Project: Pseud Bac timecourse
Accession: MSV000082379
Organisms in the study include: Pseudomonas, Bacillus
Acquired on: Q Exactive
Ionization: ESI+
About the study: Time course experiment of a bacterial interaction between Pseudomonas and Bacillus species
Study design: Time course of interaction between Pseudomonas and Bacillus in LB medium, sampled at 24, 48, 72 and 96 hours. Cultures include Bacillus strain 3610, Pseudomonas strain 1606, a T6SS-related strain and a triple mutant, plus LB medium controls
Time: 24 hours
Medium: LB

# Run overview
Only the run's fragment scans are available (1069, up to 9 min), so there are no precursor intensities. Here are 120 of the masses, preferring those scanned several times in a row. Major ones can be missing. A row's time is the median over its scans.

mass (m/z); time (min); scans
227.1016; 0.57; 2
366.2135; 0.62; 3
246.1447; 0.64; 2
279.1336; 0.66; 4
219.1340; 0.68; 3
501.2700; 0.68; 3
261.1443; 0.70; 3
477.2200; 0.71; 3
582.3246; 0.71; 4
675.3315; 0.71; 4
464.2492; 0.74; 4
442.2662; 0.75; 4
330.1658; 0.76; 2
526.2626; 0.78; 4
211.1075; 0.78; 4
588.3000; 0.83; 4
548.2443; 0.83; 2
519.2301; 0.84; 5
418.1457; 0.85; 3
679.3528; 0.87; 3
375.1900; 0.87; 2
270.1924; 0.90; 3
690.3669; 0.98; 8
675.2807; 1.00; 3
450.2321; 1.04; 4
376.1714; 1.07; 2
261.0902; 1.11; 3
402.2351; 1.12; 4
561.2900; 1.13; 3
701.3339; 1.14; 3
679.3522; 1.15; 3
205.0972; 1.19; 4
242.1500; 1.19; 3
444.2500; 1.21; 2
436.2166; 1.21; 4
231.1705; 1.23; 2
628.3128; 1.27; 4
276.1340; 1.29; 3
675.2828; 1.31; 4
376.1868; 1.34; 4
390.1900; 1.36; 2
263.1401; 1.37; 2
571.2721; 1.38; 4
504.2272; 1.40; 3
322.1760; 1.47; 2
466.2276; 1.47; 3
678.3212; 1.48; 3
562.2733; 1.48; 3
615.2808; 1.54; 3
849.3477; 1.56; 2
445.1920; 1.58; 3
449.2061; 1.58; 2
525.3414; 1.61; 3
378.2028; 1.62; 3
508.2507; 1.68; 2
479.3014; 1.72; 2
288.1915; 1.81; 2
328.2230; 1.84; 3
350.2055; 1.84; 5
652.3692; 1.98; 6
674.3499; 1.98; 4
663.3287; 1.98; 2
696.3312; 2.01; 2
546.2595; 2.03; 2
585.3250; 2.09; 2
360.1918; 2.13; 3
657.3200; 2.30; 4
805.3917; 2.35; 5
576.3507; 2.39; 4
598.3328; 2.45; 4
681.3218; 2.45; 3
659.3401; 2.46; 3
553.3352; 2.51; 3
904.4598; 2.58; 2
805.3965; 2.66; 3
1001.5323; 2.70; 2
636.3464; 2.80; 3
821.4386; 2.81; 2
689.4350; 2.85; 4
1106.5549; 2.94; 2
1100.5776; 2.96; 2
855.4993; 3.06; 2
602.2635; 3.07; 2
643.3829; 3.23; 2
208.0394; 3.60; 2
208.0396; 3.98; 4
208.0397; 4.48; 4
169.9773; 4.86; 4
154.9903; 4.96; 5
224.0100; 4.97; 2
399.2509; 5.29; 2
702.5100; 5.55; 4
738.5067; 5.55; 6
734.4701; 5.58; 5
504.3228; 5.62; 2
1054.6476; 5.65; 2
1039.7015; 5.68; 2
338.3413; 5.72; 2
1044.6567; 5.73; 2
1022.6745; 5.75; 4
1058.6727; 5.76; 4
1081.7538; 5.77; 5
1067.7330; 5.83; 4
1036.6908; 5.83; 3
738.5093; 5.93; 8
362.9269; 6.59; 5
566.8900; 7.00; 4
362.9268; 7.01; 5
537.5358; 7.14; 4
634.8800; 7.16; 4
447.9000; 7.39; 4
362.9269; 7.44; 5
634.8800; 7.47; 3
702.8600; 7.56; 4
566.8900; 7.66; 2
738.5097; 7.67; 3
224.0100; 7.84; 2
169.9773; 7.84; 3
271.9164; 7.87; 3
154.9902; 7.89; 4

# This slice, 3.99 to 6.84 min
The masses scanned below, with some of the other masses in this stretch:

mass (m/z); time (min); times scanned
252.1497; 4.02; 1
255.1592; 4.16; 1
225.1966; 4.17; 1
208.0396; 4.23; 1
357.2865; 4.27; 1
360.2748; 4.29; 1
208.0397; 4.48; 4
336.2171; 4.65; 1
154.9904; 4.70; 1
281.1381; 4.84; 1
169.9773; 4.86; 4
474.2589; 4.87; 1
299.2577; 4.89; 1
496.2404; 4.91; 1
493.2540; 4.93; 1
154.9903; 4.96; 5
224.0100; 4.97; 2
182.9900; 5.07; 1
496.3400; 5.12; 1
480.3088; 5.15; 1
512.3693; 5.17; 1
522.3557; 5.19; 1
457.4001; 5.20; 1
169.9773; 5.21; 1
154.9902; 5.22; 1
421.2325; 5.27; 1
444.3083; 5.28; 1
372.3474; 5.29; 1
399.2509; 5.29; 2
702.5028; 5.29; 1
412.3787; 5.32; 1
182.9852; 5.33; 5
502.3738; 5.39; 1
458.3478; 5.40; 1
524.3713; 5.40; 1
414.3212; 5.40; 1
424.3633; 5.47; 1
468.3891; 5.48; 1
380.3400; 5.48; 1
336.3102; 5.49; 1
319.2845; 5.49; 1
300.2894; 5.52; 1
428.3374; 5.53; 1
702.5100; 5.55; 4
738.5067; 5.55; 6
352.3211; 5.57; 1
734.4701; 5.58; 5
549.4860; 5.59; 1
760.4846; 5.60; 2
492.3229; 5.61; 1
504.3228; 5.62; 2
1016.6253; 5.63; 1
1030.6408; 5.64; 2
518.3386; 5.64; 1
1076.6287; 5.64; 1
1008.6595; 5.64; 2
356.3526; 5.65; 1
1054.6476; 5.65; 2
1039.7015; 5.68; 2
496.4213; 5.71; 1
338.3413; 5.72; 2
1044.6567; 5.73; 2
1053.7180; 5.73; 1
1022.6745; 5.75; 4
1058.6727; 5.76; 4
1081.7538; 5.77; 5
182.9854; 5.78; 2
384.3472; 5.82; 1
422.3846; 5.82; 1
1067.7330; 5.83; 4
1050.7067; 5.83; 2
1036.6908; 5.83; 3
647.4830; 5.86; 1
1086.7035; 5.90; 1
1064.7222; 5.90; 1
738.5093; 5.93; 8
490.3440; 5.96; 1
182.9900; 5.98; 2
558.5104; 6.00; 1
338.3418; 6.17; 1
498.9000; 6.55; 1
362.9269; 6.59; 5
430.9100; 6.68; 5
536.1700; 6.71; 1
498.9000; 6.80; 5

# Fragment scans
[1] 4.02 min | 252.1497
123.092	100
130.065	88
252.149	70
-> C16H18N3+; most likely C16H17N3 as [M+H]+. No structure assigned. Likely class: Indoles and derivatives.
Fragment ions:
- 252.149 = C16H18N3+ (precursor)
- 130.065 = C9H8N+ loss of C7H10N2
- 123.092 = C7H11N2+ loss of C9H7N

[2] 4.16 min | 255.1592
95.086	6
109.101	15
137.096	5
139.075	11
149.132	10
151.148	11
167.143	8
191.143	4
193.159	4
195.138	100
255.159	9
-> The ion is C14H23O4+.
Fragment ions:
- 255.159 = C14H23O4+ (precursor)
- 195.138 = C12H19O2+ loss of C2H4O2
- 193.159 = C13H21O+ loss of CH2O3
- 191.143 = C13H19O+ loss of CH2O2 + H2O
- 167.143 = C11H19O+ loss of C3H4O3
- 151.148 = C11H19+ loss of C3H4O4
- 149.132 = C11H17+ loss of C3H6O4
- 139.075 = C8H11O2+ loss of C6H12O2
- 137.096 = C9H13O+ loss of C5H10O3
- 109.101 = C8H13+ loss of C6H10O4
- 95.086 = C7H11+ loss of C7H12O4

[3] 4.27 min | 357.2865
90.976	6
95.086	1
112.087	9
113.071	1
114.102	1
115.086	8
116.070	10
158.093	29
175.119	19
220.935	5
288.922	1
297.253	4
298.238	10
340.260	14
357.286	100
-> Tentative: Arg-C12:0 (C18H36N4O3, [M+H]+), CCCCCCCCCCCC(=O)NC(CCCN=C(N)N)C(=O)O, or a close isomer. Chain isomers are possible. Belongs to Organic acids and derivatives > Carboxylic acids and derivatives.
Fragment ions:
- 357.286 = C18H37N4O3+ (precursor)
- 340.260 = C18H34N3O3+ loss of NH3
- 298.238 = C17H32NO3+ loss of CH5N3
- 297.253 = C17H33N2O2+ loss of CH4N2O
- 175.119 = C6H15N4O2+ loss of C12H22O
- 158.093 = C6H12N3O2+ loss of C12H25NO
- 116.070 = C5H10NO2+
- 115.086 = C5H11N2O+
- 114.102 = C5H12N3+
- 113.071 = C5H9N2O+
- 112.087 = C5H10N3+
- 95.086 = C7H11+

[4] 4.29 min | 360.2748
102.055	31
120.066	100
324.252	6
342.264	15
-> C19H38NO5+; most likely C19H37NO5 as [M+H]+. No structure assigned. Likely class: Carboxylic acids and derivatives.
Structure candidates for C19H37NO5 [M+H]+, most likely first:
- 0.09 CC(O)C(NC(=O)CCCCCCCCCCCCCCO)C(=O)O (in silico)
- 0.05 CCCCCCCCCCCCC(O)CC(=O)NC(C(=O)O)C(C)O (in silico)
- 0.03 4-hydroxy-2-(3-hydroxypentadecanoylamino)butanoic acid, CCCCCCCCCCCCC(O)CC(=O)NC(CCO)C(=O)O (in silico)
- 0.83 not listed
Fragment ions:
- 342.264 = C19H36NO4+ loss of H2O
- 120.066 = C4H10NO3+
- 102.055 = C4H8NO2+

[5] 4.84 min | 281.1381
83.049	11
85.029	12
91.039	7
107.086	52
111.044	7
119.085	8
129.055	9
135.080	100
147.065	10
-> The ion is C15H21O5+.
Structure candidates for C15H22O6 [M+H-H2O]+, most likely first:
- 0.09 Cc1ccc(C2OC(CO)C(O)C(C(O)CO)O2)cc1C
- 0.05 Cc1ccc(C2OCC(O)C(C(O)C(O)CO)O2)c(C)c1
- 0.86 not listed
Fragment ions:
- 147.065 = C6H11O4+ loss of C9H10O
- 135.080 = C9H11O+ loss of C6H10O4
- 129.055 = C6H9O3+ loss of C9H12O2
- 119.085 = C9H11+ loss of C6H10O5
- 111.044 = C6H7O2+ loss of C9H14O3
- 107.086 = C8H11+ loss of C7H10O5
- 91.039 = C3H7O3+ loss of C12H14O2
- 85.029 = C4H5O2+ loss of C11H16O3
- 83.049 = C5H7O+ loss of C10H14O4

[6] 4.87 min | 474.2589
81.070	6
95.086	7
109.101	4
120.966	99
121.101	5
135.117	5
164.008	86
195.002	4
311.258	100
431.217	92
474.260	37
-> C21H42NNaO7P+; most likely C21H42NO7P as [M+Na]+. No structure assigned. Likely class: Glycerophospholipids.
Fragment ions:
- 474.260 = C21H42NNaO7P+ (precursor)
- 431.217 = C19H37NaO7P+ loss of C2H5N
- 311.258 = C19H35O3+ loss of C2H7NNaO4P
- 195.002 = C3H9NaO6P+
- 164.008 = C2H8NNaO4P+
- 135.117 = C10H15+
- 121.101 = C9H13+
- 109.101 = C8H13+
- 95.086 = C7H11+
- 81.070 = C6H9+

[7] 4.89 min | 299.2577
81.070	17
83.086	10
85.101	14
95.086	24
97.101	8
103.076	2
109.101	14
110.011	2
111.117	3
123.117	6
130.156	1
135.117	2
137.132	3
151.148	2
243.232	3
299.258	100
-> The ion is C18H35O3+.
Fragment ions:
- 299.258 = C18H35O3+ (precursor)
- 243.232 = C15H31O2+ loss of C3H4O
- 151.148 = C11H19+ loss of C7H16O3
- 137.132 = C10H17+ loss of C8H18O3
- 135.117 = C10H15+
- 123.117 = C9H15+ loss of C9H20O3
- 111.117 = C8H15+ loss of C10H20O3
- 109.101 = C8H13+ loss of C10H22O3
- 103.076 = C5H11O2+ loss of C13H24O
- 97.101 = C7H13+
- 95.086 = C7H11+
- 85.101 = C6H13+
- 83.086 = C6H11+
- 81.070 = C6H9+

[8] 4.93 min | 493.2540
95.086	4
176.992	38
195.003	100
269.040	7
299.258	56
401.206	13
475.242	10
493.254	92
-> [M+Na]+ of LPG 15:0, C21H43O9P.
Fragment ions:
- 493.254 = C21H43NaO9P+ (precursor)
- 475.242 = C21H41NaO8P+ loss of H2O
- 401.206 = C18H35NaO6P+ loss of C3H8O3
- 299.258 = C18H35O3+ loss of C3H8NaO6P
- 269.040 = C6H15NaO8P+
- 195.003 = C3H9NaO6P+
- 176.992 = C3H7NaO5P+
- 95.086 = C7H11+

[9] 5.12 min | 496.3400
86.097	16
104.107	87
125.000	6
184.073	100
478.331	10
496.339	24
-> [M+H]+ of LPC 16:0, C24H50NO7P (rule-based lipid annotation).
Fragment ions:
- 496.339 = C24H51NO7P+ (precursor)
- 478.331 = C24H49NO6P+ loss of H2O
- 184.073 = C5H15NO4P+
- 125.000 = C2H6O4P+
- 104.107 = C5H14NO+
- 86.097 = C5H12N+

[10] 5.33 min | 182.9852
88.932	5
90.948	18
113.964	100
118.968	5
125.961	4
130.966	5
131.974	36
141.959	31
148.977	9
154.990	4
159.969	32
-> Likely inorganic or metal-containing ion.

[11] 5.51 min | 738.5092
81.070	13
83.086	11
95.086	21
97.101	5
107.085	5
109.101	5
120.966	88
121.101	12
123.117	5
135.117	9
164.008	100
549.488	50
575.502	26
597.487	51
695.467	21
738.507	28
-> Small ions: 135.117 C10H15+, 123.117 C9H15+, 121.101 C9H13+, 97.101 C7H13+, 95.086 C7H11+, 83.086 C6H11+, 81.070 C6H9+. Formula: undetermined. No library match.

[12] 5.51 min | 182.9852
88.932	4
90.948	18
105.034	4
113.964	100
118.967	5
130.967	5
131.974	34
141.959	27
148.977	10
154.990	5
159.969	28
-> Likely inorganic or metal-containing ion.

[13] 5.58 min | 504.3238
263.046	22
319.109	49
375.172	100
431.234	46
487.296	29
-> [M+NH4]+ of C29H43O4P; best candidate, uncertain: CC(C)(C)c1cc2c(c(C(C)(C)C)c1)OP(=O)(O)Oc1c(cc(C(C)(C)C)cc1C(C)(C)C)C2.
Structure candidates for C29H43O4P [M+NH4]+, most likely first:
- 0.63 CC(C)(C)c1cc2c(c(C(C)(C)C)c1)OP(=O)(O)Oc1c(cc(C(C)(C)C)cc1C(C)(C)C)C2
- 0.37 not listed
Fragment ions:
- 487.296 = C29H44O4P+ loss of NH3
- 431.234 = C25H36O4P+ loss of C4H11N
- 375.172 = C21H28O4P+ loss of C8H19N
- 319.109 = C17H20O4P+ loss of C12H27N
- 263.046 = C13H12O4P+

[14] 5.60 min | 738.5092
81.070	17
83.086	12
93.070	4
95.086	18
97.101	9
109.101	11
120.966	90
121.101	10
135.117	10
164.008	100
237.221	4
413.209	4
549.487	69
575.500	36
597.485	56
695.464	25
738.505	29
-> Small ions: 135.117 C10H15+, 121.101 C9H13+, 109.101 C8H13+, 97.101 C7H13+, 95.086 C7H11+, 83.086 C6H11+, 81.070 C6H9+. Formula: undetermined. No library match.

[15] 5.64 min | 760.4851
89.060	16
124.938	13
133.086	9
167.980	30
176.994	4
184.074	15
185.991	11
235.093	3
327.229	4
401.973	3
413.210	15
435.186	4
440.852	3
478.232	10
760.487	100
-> Small ions: 133.086 C6H13O3+, 89.060 C4H9O2+. Formula: undetermined. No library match.

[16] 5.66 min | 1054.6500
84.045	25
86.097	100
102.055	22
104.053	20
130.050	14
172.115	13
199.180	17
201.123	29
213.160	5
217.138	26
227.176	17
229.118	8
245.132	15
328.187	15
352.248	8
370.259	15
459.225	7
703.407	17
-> Small ions: 130.050 C5H8NO3+, 102.055 C4H8NO2+, 86.097 C5H12N+, 84.045 C4H6NO+. Formula: undetermined. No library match.

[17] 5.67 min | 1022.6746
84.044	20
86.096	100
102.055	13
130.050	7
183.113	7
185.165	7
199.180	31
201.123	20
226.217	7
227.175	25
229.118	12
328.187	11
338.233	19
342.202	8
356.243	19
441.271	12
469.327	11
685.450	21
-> C52H92N7O13+; most likely C52H91N7O13 as [M+H]+. No structure assigned. Likely class: Peptidomimetics.
Fragment ions:
- 342.202 = C16H28N3O5+
- 328.187 = C15H26N3O5+
- 229.118 = C10H17N2O4+
- 227.175 = C12H23N2O2+
- 226.217 = C14H28NO+
- 201.123 = C9H17N2O3+
- 199.180 = C11H23N2O+
- 185.165 = C10H21N2O+
- 183.113 = C9H15N2O2+
- 130.050 = C5H8NO3+
- 102.055 = C4H8NO2+
- 86.096 = C5H12N+
- 84.044 = C4H6NO+

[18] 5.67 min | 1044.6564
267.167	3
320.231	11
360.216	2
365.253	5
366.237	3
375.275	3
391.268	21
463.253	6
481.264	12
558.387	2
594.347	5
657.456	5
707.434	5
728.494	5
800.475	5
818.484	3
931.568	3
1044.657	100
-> Appears at about the same time as scan 17, and the two masses fit one molecule, C52H91N7O13, as [M+H]+ there and [M+Na]+ here. [M+Na]+ of Surfactin B (C52H91N7O13); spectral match. C(CCCCC1CC(=O)NC(CCC(=O)O)C(=O)NC(CC(C)C)C(=O)NC(CC(C)C)C(=O)NC(C(C)C)C(=O)NC(CC(=O)O)C(=O)NC(CC(C)C)C(=O)NC(CC(C)C)C(=O)O1)CCCC(C)C Chain isomers are possible. Belongs to Organic acids and derivatives > Peptidomimetics.
Fragment ions:
- 1044.657 = C52H91N7NaO13+ (precursor)
- 320.231 = C16H31N3NaO2+

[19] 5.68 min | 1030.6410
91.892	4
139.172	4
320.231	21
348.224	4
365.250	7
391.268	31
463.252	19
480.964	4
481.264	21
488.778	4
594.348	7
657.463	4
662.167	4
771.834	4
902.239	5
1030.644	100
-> C51H89N7NaO13+; most likely C51H89N7O13 as [M+Na]+. No structure assigned.
Structure candidates for C51H89N7O13 [M+Na]+, most likely first:
- 0.19 Surfactin A, CC(C)CCCCCCCC1CC(=O)NC(CCC(=O)O)C(=O)NC(CC(C)C)C(=O)NC(CC(C)C)C(=O)NC(C(C)C)C(=O)NC(CC(=O)O)C(=O)NC(CC(C)C)C(=O)NC(CC(C)C)C(=O)O1
- 0.09 CCC(C)C1NC(=O)C(CC(C)C)NC(=O)C(CC(=O)O)NC(=O)C(C(C)C)NC(=O)C(CC(C)C)NC(=O)C(CC(C)C)NC(=O)C(CCC(=O)O)NC(=O)CC(CCCCCCCC(C)C)OC1=O
- 0.09 CCC(C)CCCCCCC1CC(=O)NC(CCC(=O)O)C(=O)NC(CC(C)C)C(=O)NC(CC(C)C)C(=O)NC(C(C)C)C(=O)NC(CC(=O)O)C(=O)NC(CC(C)C)C(=O)NC(CC(C)C)C(=O)O1
- 0.07 CCC(C)CCCCCCC1CC(=O)NC(CCC(=O)O)C(=O)NC(CC(C)C)C(=O)NC(CC(C)C)C(=O)NC(C(C)C)C(=O)NC(CC(=O)O)C(=O)NC(CC(C)C)C(=O)NC(C(C)CC)C(=O)O1
- 0.04 Gageostatin C, CCC(C)CC(C)CCCC=CC(=O)NC(CCC(=O)O)C(=O)NC(CC(C)C)C(=O)NC(CC(C)C)C(=O)NC(C(=O)NC(CC(=O)O)C(=O)NC(CC(C)C)C(=O)NC(CC(C)C)C(=O)O)C(C)C
- 0.52 not listed
Fragment ions:
- 1030.644 = C51H89N7NaO13+ (precursor)
- 365.250 = C14H33N6O5+
- 348.224 = C14H30N5O5+
- 320.231 = C16H31N3NaO2+

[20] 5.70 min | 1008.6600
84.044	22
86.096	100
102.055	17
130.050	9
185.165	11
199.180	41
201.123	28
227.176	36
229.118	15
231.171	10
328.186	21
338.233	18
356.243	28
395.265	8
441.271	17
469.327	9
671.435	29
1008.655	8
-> Elutes with scan 19, and the two masses fit one molecule, C51H89N7O13, as [M+Na]+ there and [M+H]+ here. The ion is then C51H90N7O13+.
Structure candidates for C51H89N7O13 [M+H]+, most likely first:
- 0.27 CC(C)CCCCCCCCC1CC(=O)NC(CCC(=O)O)C(=O)NC(CC(C)C)C(=O)NC(CC(C)C)C(=O)NC(C(C)C)C(=O)NC(CC(=O)O)C(=O)NC(CC(C)C)C(=O)NC(C(C)C)C(=O)O1
- 0.05 CCCCCCCCCCCC1CC(=O)NC(CCC(=O)O)C(=O)NC(CC(C)C)C(=O)NC(CC(C)C)C(=O)NC(C(C)C)C(=O)NC(CC(=O)O)C(=O)NC(CC(C)C)C(=O)NC(C(C)C)C(=O)O1 (in silico)
- 0.04 CCC(C)CCCCCCCC1CC(=O)NC(CCC(=O)O)C(=O)NC(CC(C)C)C(=O)NC(CC(C)C)C(=O)NC(C(C)C)C(=O)NC(CC(=O)O)C(=O)NC(CC(C)C)C(=O)NC(C(C)C)C(=O)O1
- 0.64 not listed
Fragment ions:
- 1008.655 = C51H90N7O13+ (precursor)
- 328.186 = C15H26N3O5+
- 231.171 = C11H23N2O3+
- 229.118 = C10H17N2O4+
- 227.176 = C12H23N2O2+
- 201.123 = C9H17N2O3+
- 199.180 = C11H23N2O+
- 185.165 = C10H21N2O+
- 130.050 = C5H8NO3+
- 102.055 = C4H8NO2+
- 86.096 = C5H12N+
- 84.044 = C4H6NO+

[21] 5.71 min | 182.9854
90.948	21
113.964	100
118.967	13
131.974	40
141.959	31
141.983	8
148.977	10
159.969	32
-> Likely inorganic or metal-containing ion.

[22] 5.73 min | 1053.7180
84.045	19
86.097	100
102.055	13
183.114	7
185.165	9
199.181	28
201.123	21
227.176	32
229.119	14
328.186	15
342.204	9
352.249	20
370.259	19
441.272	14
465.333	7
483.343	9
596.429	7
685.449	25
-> Tentatively CCCCCCCCCCCCC1CC(=O)NC(CCC(=O)O)C(=O)NC(CC(C)C)C(=O)NC(CC(C)C)C(=O)NC(C(C)C)C(=O)NC(CC(=O)O)C(=O)NC(CC(C)C)C(=O)NC(CC(C)C)C(=O)O1 or a related isomer (C53H93N7O13, [M+NH4]+). Likely class: Peptidomimetics.
Structure candidates for C53H93N7O13 [M+NH4]+, most likely first:
- 0.06 CCCCCCCCCCCCC1CC(=O)NC(CCC(=O)O)C(=O)NC(CC(C)C)C(=O)NC(CC(C)C)C(=O)NC(C(C)C)C(=O)NC(CC(=O)O)C(=O)NC(CC(C)C)C(=O)NC(CC(C)C)C(=O)O1
- 0.06 Surfactin C, CC(C)CCCCCCCCCC1CC(O)=NC(CCC(=O)O)C(O)=NC(CC(C)C)C(O)=NC(CC(C)C)C(O)=NC(C(C)C)C(O)=NC(CC(=O)O)C(O)=NC(CC(C)C)C(O)=NC(CC(C)C)C(=O)O1
- 0.88 not listed
Fragment ions:
- 328.186 = C15H26N3O5+
- 229.119 = C10H17N2O4+
- 227.176 = C12H23N2O2+
- 201.123 = C9H17N2O3+
- 199.181 = C11H23N2O+
- 185.165 = C10H21N2O+
- 183.114 = C9H15N2O2+
- 102.055 = C4H8NO2+
- 86.097 = C5H12N+
- 84.045 = C4H6NO+

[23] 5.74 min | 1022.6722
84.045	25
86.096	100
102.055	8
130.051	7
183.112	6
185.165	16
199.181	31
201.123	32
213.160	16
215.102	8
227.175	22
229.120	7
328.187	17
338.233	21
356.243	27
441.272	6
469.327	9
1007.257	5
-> Comes out with scan 18, and together they fit one molecule, C52H91N7O13, as [M+Na]+ there and [M+H]+ here. The ion is then C52H92N7O13+.
Fragment ions:
- 441.272 = C21H37N4O6+
- 356.243 = C19H34NO5+
- 229.120 = C11H13N6+
- 227.175 = C12H23N2O2+
- 215.102 = C9H15N2O4+
- 213.160 = C11H21N2O2+
- 201.123 = C9H17N2O3+
- 199.181 = C11H23N2O+
- 185.165 = C10H21N2O+
- 183.112 = C9H15N2O2+
- 130.051 = C5H8NO3+
- 102.055 = C4H8NO2+
- 86.096 = C5H12N+
- 84.045 = C4H6NO+

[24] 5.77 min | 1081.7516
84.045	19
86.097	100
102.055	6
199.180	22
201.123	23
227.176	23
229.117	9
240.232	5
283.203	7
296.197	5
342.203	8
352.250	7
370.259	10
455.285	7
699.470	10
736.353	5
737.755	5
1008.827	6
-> Ion formula probably C55H101N8O13+. Another ion of the same compound would help confirm this.
Fragment ions:
- 296.197 = C15H26N3O3+
- 283.203 = C15H27N2O3+
- 240.232 = C15H30NO+
- 227.176 = C12H23N2O2+
- 201.123 = C9H17N2O3+
- 199.180 = C11H23N2O+
- 102.055 = C4H8NO2+
- 86.097 = C5H12N+
- 84.045 = C4H6NO+

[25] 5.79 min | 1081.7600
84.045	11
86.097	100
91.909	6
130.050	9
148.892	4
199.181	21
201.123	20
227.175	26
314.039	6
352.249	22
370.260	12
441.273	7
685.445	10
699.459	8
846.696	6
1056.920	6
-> Small ions: 130.050 C5H8NO3+, 86.097 C5H12N+, 84.045 C4H6NO+. Formula: undetermined. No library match.

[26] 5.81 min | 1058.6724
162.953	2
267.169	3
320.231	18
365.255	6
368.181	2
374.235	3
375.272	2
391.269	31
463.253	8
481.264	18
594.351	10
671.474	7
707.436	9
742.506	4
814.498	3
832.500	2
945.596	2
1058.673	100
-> Elutes with scan 22, and the two masses fit one molecule, C53H93N7O13, as [M+NH4]+ there and [M+Na]+ here. The ion is then C53H93N7NaO13+.
Structure candidates for C53H93N7O13 [M+Na]+, most likely first:
- 0.18 Surfactin C, CC(C)CCCCCCCCCC1CC(O)=NC(CCC(=O)O)C(O)=NC(CC(C)C)C(O)=NC(CC(C)C)C(O)=NC(C(C)C)C(O)=NC(CC(=O)O)C(O)=NC(CC(C)C)C(O)=NC(CC(C)C)C(=O)O1
- 0.10 CC(C)CCCCCCCCCCC1OC(=O)C(CC(C)C)NC(=O)C(CC(C)C)NC(=O)C(CC(=O)O)NC(=O)C(C(C)C)NC(=O)C(CC(C)C)NC(=O)C(CC(C)C)NC(=O)C(CCC(=O)O)NC1=O
- 0.07 CCCCCCCCCCCCC1CC(=O)NC(CCC(=O)O)C(=O)NC(CC(C)C)C(=O)NC(CC(C)C)C(=O)NC(C(C)C)C(=O)NC(CC(=O)O)C(=O)NC(CC(C)C)C(=O)NC(CC(C)C)C(=O)O1
- 0.06 CCC(C)CCCCCCCCC1CC(O)=NC(CCC(=O)O)C(O)=NC(CC(C)C)C(O)=NC(CC(C)C)C(O)=NC(C(C)C)C(O)=NC(CC(=O)O)C(O)=NC(CC(C)C)C(O)=NC(CC(C)C)C(=O)O1
- 0.05 CCC(C)CCCCCCCCC1CC(=O)NC(CCC(=O)O)C(=O)NC(CC(C)C)C(=O)NC(CC(C)C)C(=O)NC(C(C)C)C(=O)NC(CC(=O)O)C(=O)NC(CC(C)C)C(=O)NC(C(C)CC)C(=O)O1
- 0.54 not listed
Fragment ions:
- 1058.673 = C53H93N7NaO13+ (precursor)
- 814.498 = C43H68N5O10+
- 375.272 = C16H35N6O4+
- 320.231 = C16H31N3NaO2+
- 267.169 = C12H24N2NaO3+

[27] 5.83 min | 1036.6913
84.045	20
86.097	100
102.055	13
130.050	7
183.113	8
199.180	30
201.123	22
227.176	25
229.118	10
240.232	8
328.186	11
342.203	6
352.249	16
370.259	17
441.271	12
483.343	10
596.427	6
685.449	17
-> C53H94N7O13+; most likely C53H93N7O13 as [M+H]+. No structure assigned. Likely class: Peptidomimetics.
Fragment ions:
- 328.186 = C15H26N3O5+
- 240.232 = C15H30NO+
- 229.118 = C10H17N2O4+
- 227.176 = C12H23N2O2+
- 201.123 = C9H17N2O3+
- 199.180 = C11H23N2O+
- 183.113 = C9H15N2O2+
- 130.050 = C5H8NO3+
- 102.055 = C4H8NO2+
- 86.097 = C5H12N+
- 84.045 = C4H6NO+

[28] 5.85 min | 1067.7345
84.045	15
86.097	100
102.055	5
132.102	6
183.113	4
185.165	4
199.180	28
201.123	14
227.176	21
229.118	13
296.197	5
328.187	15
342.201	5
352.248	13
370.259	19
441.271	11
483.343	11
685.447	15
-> C54H99N8O13+; most likely C54H95N7O13 as [M+NH4]+. No structure assigned. Likely class: Peptidomimetics.
Structure candidates for C54H95N7O13 [M+NH4]+, most likely first:
- 0.10 Surfactin D, CC(C)CCCCCCCCCCC1CC(=O)NC(CCC(=O)O)C(=O)NC(CC(C)C)C(=O)NC(CC(C)C)C(=O)NC(C(C)C)C(=O)NC(CC(=O)O)C(=O)NC(CC(C)C)C(=O)NC(CC(C)C)C(=O)O1
- 0.90 not listed
Fragment ions:
- 352.248 = C20H34NO4+
- 328.187 = C15H26N3O5+
- 296.197 = C15H26N3O3+
- 229.118 = C10H17N2O4+
- 227.176 = C12H23N2O2+
- 201.123 = C9H17N2O3+
- 199.180 = C11H23N2O+
- 185.165 = C10H21N2O+
- 183.113 = C9H15N2O2+
- 132.102 = C6H14NO2+
- 102.055 = C4H8NO2+
- 86.097 = C5H12N+
- 84.045 = C4H6NO+

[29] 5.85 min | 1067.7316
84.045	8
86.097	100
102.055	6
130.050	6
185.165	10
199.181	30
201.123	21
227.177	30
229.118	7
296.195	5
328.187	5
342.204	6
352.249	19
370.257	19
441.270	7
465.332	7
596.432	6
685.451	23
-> C54H99N8O13+; most likely C54H95N7O13 as [M+NH4]+. No structure assigned. Likely class: Peptidomimetics.
Structure candidates for C54H95N7O13 [M+NH4]+, most likely first:
- 0.10 Surfactin D, CC(C)CCCCCCCCCCC1CC(=O)NC(CCC(=O)O)C(=O)NC(CC(C)C)C(=O)NC(CC(C)C)C(=O)NC(C(C)C)C(=O)NC(CC(=O)O)C(=O)NC(CC(C)C)C(=O)NC(CC(C)C)C(=O)O1
- 0.90 not listed
Fragment ions:
- 596.432 = C37H58NO5+
- 465.332 = C26H45N2O5+
- 229.118 = C10H17N2O4+
- 201.123 = C9H17N2O3+
- 199.181 = C11H23N2O+
- 185.165 = C10H21N2O+
- 130.050 = C5H8NO3+
- 102.055 = C4H8NO2+
- 86.097 = C5H12N+
- 84.045 = C4H6NO+

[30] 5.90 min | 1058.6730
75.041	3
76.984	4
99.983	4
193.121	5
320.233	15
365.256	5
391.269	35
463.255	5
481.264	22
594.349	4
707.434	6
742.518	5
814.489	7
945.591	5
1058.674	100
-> Appears at about the same time as scan 22, and the two masses fit one molecule, C53H93N7O13, as [M+NH4]+ there and [M+Na]+ here. So this ion is probably C53H93N7NaO13+.
Fragment ions:
- 1058.674 = C53H93N7NaO13+ (precursor)
- 320.233 = C18H30N3O2+

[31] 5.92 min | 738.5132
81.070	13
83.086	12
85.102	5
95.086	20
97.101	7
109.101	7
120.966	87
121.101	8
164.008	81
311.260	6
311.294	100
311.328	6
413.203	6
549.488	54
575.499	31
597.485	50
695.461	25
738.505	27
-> Small ions: 121.101 C9H13+, 109.101 C8H13+, 97.101 C7H13+, 95.086 C7H11+, 83.086 C6H11+, 81.070 C6H9+. Formula: undetermined. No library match.

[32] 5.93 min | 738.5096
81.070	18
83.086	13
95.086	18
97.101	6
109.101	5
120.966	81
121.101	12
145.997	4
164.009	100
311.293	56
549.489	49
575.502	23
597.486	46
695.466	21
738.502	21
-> Small ions: 121.101 C9H13+, 97.101 C7H13+, 95.086 C7H11+, 83.086 C6H11+, 81.070 C6H9+. Formula: undetermined. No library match.

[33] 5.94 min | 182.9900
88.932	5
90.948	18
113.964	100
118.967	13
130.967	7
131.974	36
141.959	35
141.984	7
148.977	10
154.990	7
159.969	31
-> Likely inorganic or metal-containing ion.

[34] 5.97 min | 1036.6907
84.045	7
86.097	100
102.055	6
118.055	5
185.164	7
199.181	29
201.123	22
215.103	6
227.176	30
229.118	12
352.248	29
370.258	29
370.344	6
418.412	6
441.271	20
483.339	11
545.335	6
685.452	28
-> C53H94N7O13+; most likely C53H93N7O13 as [M+H]+. No structure assigned. Likely class: Peptidomimetics.
Fragment ions:
- 441.271 = C21H37N4O6+
- 418.412 = C22H52N5O2+
- 370.344 = C21H44N3O2+
- 370.258 = C20H36NO5+
- 229.118 = C10H17N2O4+
- 227.176 = C12H23N2O2+
- 215.103 = C9H15N2O4+
- 201.123 = C9H17N2O3+
- 199.181 = C11H23N2O+
- 185.164 = C10H21N2O+
- 102.055 = C4H8NO2+
- 86.097 = C5H12N+
- 84.045 = C4H6NO+

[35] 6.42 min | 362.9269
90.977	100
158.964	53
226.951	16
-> Likely salt cluster ion.

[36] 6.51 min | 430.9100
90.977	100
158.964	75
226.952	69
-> Likely salt cluster ion.

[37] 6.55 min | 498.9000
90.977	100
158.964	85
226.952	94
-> Likely salt cluster ion.

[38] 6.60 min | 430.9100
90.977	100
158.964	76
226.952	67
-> Likely salt cluster ion.

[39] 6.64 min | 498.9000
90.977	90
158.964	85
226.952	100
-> Likely salt cluster ion.

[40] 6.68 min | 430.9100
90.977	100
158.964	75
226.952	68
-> Likely salt cluster ion.

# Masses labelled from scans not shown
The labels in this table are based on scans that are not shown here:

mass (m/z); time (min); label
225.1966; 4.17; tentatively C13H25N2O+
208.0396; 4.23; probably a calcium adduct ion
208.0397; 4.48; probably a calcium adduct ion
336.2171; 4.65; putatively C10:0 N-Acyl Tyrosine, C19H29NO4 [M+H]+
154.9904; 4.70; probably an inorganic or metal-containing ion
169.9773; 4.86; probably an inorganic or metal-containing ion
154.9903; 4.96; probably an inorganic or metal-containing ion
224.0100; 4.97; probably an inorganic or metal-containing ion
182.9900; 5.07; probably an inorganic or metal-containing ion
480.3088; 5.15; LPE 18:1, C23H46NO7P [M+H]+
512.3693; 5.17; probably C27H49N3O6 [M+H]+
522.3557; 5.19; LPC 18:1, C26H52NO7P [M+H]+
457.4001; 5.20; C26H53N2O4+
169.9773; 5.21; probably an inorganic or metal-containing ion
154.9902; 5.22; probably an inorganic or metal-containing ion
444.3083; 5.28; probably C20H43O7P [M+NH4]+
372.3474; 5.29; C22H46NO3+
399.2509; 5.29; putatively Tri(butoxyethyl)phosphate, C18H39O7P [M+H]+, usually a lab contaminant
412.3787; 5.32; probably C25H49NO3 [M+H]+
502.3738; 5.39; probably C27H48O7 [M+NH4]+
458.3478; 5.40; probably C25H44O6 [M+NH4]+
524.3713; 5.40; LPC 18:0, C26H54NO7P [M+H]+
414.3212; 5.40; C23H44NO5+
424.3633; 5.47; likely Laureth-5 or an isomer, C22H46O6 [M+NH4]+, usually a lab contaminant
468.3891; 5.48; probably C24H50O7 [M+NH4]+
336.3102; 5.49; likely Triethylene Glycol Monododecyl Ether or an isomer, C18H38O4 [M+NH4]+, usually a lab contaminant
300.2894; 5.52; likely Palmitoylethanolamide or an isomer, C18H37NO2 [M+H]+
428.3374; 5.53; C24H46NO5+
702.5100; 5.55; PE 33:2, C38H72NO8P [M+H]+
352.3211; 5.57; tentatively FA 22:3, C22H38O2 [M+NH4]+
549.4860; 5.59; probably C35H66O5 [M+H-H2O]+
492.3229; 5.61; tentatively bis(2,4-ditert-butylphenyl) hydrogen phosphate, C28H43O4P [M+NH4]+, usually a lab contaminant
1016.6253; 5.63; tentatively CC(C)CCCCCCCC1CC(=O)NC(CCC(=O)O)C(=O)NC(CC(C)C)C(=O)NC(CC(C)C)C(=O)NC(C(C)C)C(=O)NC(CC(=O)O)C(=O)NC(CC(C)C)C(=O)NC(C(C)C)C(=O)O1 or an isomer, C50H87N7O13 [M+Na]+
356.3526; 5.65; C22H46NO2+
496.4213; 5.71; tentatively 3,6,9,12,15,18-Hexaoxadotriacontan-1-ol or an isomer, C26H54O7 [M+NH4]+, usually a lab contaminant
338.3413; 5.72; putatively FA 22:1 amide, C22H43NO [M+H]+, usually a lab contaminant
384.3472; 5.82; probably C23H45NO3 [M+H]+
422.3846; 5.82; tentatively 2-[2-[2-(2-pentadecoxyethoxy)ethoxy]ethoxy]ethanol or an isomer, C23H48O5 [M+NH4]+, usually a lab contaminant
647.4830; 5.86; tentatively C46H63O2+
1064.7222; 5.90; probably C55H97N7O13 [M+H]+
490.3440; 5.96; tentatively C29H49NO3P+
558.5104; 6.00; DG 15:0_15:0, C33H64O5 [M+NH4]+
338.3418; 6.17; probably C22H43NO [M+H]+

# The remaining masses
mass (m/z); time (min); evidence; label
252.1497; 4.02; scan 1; probably C16H17N3 [M+H]+
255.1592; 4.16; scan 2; C14H23O4+
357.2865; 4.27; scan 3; tentatively Arg-C12:0 or an isomer, C18H36N4O3 [M+H]+
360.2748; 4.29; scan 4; probably C19H37NO5 [M+H]+
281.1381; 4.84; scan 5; C15H21O5+
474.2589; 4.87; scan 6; probably C21H42NO7P [M+Na]+
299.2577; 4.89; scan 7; C18H35O3+
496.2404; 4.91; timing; probably [M+2Na-H]+ of the molecule that gives 474.2589 (C21H42NO7P)
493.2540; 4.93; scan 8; LPG 15:0, C21H43O9P [M+Na]+
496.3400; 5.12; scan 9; LPC 16:0, C24H50NO7P [M+H]+
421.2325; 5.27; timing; probably [M+Na]+ of the molecule that gives 399.2509 (putatively Tri(butoxyethyl)phosphate), usually a lab contaminant
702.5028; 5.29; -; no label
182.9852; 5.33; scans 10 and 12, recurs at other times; probably an inorganic or metal-containing ion (perhaps background, or a peak's tail)
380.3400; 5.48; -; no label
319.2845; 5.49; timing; probably [M+H]+ of the molecule that gives 336.3102 (likely Triethylene Glycol Monododecyl Ether or an isomer), usually a lab contaminant
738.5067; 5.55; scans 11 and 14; no label
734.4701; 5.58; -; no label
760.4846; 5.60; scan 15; no label
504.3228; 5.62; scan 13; tentatively CC(C)(C)c1cc2c(c(C(C)(C)C)c1)OP(=O)(O)Oc1c(cc(C(C)(C)C)cc1C(C)(C)C)C2, C29H43O4P [M+NH4]+, usually a lab contaminant
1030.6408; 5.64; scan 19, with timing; probably [M+Na]+ of the molecule that gives 1008.6595 (C51H89N7O13)
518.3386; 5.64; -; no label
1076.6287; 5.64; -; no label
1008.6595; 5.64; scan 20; probably C51H89N7O13 [M+H]+
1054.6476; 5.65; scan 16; no label
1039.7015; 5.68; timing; probably [M+NH4]+ of the molecule that gives 1044.6567 (putatively Surfactin B or an isomer)
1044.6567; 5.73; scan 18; putatively Surfactin B or an isomer, C52H91N7O13 [M+Na]+
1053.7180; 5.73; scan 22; tentatively CCCCCCCCCCCCC1CC(=O)NC(CCC(=O)O)C(=O)NC(CC(C)C)C(=O)NC(CC(C)C)C(=O)NC(C(C)C)C(=O)NC(CC(=O)O)C(=O)NC(CC(C)C)C(=O)NC(CC(C)C)C(=O)O1 or an isomer, C53H93N7O13 [M+NH4]+
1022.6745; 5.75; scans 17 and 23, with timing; probably [M+H]+ of the molecule that gives 1044.6567 (putatively Surfactin B or an isomer)
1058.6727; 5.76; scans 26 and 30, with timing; probably [M+Na]+ of the molecule that gives 1053.7180 (C53H93N7O13)
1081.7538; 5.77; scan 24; tentatively C55H101N8O13+
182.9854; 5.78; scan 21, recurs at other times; probably an inorganic or metal-containing ion (perhaps background, or a peak's tail)
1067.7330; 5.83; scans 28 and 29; probably C54H95N7O13 [M+NH4]+
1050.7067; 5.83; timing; probably [M+H]+ of the molecule that gives 1067.7330 (C54H95N7O13)
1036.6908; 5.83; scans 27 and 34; probably C53H93N7O13 [M+H]+
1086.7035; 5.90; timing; probably [M+Na]+ of the molecule that gives 1064.7222 (C55H97N7O13)
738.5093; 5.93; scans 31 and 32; no label
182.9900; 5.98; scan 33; probably an inorganic or metal-containing ion
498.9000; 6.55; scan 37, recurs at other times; probably a salt cluster ion (perhaps background, or a peak's tail)
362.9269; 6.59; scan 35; probably a salt cluster ion
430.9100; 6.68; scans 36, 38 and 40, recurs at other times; probably a salt cluster ion (perhaps background, or a peak's tail)
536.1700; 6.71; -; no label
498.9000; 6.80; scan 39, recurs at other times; probably a salt cluster ion (perhaps background, or a peak's tail)

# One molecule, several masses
- At 4.87 min, 2 masses probably come from one molecule, C21H42NO7P: 474.2589 [M+Na]+ and 496.2404 [M+2Na-H]+.
- At 5.29 min, 2 masses probably come from one molecule, putatively Tri(butoxyethyl)phosphate (C18H39O7P), usually a lab contaminant: 399.2509 [M+H]+ and 421.2325 [M+Na]+.
- At 5.49 min, 2 masses probably come from one molecule, likely Triethylene Glycol Monododecyl Ether or an isomer (C18H38O4), usually a lab contaminant: 336.3102 [M+NH4]+ and 319.2845 [M+H]+.
- At 5.64 min, 2 masses probably come from one molecule, C51H89N7O13: 1008.6595 [M+H]+ and 1030.6408 [M+Na]+.
- At 5.73 min, 3 masses probably come from one molecule, putatively Surfactin B or an isomer (C52H91N7O13): 1044.6567 [M+Na]+, 1022.6745 [M+H]+ and 1039.7015 [M+NH4]+.
- At 5.73 min, 2 masses probably come from one molecule, tentatively CCCCCCCCCCCCC1CC(=O)NC(CCC(=O)O)C(=O)NC(CC(C)C)C(=O)NC(CC(C)C)C(=O)NC(C(C)C)C(=O)NC(CC(=O)O)C(=O)NC(CC(C)C)C(=O)NC(CC(C)C)C(=O)O1 or an isomer (C53H93N7O13): 1053.7180 [M+NH4]+ and 1058.6727 [M+Na]+.
- At 5.83 min, 2 masses probably come from one molecule, C54H95N7O13: 1067.7330 [M+NH4]+ and 1050.7067 [M+H]+.
- At 5.90 min, 2 masses probably come from one molecule, C55H97N7O13: 1064.7222 [M+H]+ and 1086.7035 [M+Na]+.